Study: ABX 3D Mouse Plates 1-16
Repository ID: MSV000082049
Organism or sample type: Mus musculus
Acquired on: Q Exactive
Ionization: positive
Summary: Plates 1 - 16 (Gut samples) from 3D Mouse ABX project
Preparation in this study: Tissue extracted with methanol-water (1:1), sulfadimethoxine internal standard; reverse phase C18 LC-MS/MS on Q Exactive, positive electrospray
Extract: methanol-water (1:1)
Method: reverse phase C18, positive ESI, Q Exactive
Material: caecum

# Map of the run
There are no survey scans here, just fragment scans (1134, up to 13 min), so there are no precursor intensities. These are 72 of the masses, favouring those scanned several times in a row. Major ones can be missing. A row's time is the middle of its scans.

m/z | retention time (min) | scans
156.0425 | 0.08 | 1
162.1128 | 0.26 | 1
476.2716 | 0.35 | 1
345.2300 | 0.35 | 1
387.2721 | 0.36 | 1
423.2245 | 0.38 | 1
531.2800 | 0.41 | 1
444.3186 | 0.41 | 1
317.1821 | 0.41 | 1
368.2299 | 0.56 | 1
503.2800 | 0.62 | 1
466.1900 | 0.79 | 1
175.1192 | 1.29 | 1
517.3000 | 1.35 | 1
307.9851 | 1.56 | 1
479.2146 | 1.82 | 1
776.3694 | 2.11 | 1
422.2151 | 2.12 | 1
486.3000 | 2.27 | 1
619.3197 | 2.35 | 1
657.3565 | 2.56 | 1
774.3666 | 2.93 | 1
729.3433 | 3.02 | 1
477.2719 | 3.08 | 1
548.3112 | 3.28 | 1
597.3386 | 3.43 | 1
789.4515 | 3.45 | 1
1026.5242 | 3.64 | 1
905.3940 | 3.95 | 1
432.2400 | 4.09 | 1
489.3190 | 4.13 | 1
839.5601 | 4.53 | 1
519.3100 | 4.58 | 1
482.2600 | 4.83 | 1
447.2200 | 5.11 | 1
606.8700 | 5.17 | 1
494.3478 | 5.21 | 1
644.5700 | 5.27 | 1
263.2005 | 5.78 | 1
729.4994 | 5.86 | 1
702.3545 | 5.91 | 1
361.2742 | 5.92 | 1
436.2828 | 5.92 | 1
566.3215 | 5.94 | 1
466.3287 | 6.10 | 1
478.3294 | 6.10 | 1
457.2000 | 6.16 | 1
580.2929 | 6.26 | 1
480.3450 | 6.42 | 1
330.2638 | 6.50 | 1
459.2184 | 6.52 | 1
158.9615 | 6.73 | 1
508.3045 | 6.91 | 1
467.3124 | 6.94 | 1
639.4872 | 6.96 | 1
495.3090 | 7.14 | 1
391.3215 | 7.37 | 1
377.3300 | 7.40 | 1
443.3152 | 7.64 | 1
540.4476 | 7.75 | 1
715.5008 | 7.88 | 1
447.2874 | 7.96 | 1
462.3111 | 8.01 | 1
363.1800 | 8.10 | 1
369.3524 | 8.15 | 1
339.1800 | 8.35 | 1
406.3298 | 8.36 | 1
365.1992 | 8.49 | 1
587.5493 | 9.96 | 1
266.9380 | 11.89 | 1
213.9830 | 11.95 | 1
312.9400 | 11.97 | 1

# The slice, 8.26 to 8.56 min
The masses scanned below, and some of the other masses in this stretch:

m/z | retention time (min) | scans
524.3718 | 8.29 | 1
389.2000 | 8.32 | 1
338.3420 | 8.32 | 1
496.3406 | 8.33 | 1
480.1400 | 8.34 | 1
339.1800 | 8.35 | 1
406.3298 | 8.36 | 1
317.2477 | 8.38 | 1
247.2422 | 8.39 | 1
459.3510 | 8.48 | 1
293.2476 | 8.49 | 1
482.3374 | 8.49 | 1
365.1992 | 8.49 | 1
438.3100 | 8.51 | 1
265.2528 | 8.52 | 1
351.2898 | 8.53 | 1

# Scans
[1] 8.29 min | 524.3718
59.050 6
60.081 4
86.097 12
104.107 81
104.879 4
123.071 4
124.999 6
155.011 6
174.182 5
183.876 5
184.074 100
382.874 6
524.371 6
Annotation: lysophosphatidylcholine; LPC 18:0; C26H54NO7P; [M+H]+.
Peak formulas, by exact mass: 59.050 C3H7O+; 60.081 C3H10N+; 86.097 C5H12N+; 104.107 C5H14NO+; 124.999 C2H6O4P+; 155.011 C3H8O5P+; 184.074 C5H15NO4P+; 524.371 C26H55NO7P+ (precursor)

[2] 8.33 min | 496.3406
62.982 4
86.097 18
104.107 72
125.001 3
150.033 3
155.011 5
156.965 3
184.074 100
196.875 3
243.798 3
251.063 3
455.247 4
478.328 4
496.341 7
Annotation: Fragments are those of a lysophosphatidylcholine. Mass fits LPC 16:0, C24H50NO7P, as [M+H]+. Branching and the place of the chain on the backbone are not determined.
Peak formulas, by exact mass: 86.097 C5H12N+; 104.107 C5H14NO+; 155.011 C3H8O5P+; 184.074 C5H15NO4P+; 496.341 C24H51NO7P+ (precursor)

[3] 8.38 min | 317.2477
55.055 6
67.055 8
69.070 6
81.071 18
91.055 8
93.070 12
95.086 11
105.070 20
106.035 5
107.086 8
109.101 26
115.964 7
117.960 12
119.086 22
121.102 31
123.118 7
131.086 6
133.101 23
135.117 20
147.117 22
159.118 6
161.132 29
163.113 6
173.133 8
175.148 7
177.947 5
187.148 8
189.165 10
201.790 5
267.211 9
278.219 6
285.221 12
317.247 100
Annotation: Composition C21H33O2+; not identified further. Estimated probability 1.00.
Peak formulas, by exact mass: 55.055 C4H7+; 67.055 C5H7+; 69.070 C5H9+; 81.071 C6H9+; 91.055 C7H7+; 93.070 C7H9+; 95.086 C7H11+; 105.070 C8H9+; 107.086 C8H11+; 109.101 C8H13+; 119.086 C9H11+; 121.102 C9H13+; 123.118 C9H15+; 131.086 C10H11+; 133.101 C10H13+; 135.117 C10H15+; 147.117 C11H15+; 159.118 C12H15+; 161.132 C12H17+; 163.113 C11H15O+; 173.133 C13H17+; 175.148 C13H19+; 187.148 C14H19+; 267.211 C20H27+; 285.221 C20H29O+ (loss of CH4O); 317.247 C21H33O2+ (precursor)

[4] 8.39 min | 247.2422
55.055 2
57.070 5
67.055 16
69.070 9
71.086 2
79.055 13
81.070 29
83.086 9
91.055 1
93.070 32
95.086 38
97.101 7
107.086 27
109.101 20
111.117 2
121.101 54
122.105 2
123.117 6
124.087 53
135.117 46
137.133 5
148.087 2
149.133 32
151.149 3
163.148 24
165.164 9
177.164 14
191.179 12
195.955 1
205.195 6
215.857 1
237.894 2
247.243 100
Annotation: Composition C18H31+; not identified further. Estimated probability 1.00.
Peak formulas, by exact mass: 55.055 C4H7+; 57.070 C4H9+; 67.055 C5H7+; 69.070 C5H9+; 79.055 C6H7+; 81.070 C6H9+; 83.086 C6H11+; 93.070 C7H9+; 95.086 C7H11+; 97.101 C7H13+; 107.086 C8H11+; 109.101 C8H13+; 121.101 C9H13+; 123.117 C9H15+; 135.117 C10H15+; 137.133 C10H17+; 149.133 C11H17+ (loss of C7H14); 151.149 C11H19+ (loss of C7H12); 163.148 C12H19+ (loss of C6H12); 165.164 C12H21+ (loss of C6H10); 177.164 C13H21+ (loss of C5H10); 191.179 C14H23+ (loss of C4H8); 205.195 C15H25+ (loss of C3H6); 247.243 C18H31+ (precursor)

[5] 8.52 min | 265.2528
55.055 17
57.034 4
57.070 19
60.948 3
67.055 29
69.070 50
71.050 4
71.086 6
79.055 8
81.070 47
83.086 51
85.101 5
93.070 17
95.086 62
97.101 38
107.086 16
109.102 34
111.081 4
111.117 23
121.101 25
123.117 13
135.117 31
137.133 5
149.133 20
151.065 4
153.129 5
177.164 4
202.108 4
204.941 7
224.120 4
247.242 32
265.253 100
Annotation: [M+H-H2O]+ of FA 18:1, C18H34O2; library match, given at the level the spectrum supports.
Peak formulas, by exact mass: 55.055 C4H7+; 57.034 C3H5O+; 57.070 C4H9+; 67.055 C5H7+; 69.070 C5H9+; 71.050 C4H7O+; 71.086 C5H11+; 79.055 C6H7+; 81.070 C6H9+; 83.086 C6H11+; 85.101 C6H13+; 93.070 C7H9+; 95.086 C7H11+; 97.101 C7H13+; 107.086 C8H11+; 109.102 C8H13+; 111.081 C7H11O+; 111.117 C8H15+; 121.101 C9H13+; 123.117 C9H15+; 135.117 C10H15+; 137.133 C10H17+; 149.133 C11H17+; 153.129 C10H17O+; 177.164 C13H21+ (loss of C5H12O); 247.242 C18H31+ (loss of H2O); 265.253 C18H33O+ (precursor)

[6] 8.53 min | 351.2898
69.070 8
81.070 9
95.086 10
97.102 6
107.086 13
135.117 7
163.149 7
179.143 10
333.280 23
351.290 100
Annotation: Composition C22H39O3+; not identified further. Estimated probability 1.00.
Peak formulas, by exact mass: 69.070 C5H9+; 81.070 C6H9+; 95.086 C7H11+; 97.102 C7H13+; 107.086 C8H11+; 135.117 C10H15+; 163.149 C12H19+; 179.143 C12H19O+; 333.280 C22H37O2+ (loss of H2O); 351.290 C22H39O3+ (precursor)

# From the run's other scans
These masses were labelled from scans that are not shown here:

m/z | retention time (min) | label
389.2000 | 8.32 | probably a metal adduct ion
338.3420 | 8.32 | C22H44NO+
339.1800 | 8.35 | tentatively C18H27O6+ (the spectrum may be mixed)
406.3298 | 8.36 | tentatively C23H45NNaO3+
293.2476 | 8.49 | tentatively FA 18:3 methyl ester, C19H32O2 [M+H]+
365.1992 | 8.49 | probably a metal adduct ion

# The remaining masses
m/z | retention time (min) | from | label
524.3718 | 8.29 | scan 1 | LPC 18:0, C26H54NO7P [M+H]+
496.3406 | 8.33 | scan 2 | LPC 16:0, C24H50NO7P [M+H]+
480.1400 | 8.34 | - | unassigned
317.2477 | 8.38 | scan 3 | C21H33O2+
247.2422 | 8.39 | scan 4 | C18H31+
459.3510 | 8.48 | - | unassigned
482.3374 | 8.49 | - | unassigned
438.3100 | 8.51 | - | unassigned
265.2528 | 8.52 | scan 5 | putatively FA 18:1, C18H34O2 [M+H-H2O]+
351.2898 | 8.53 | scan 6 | C22H39O3+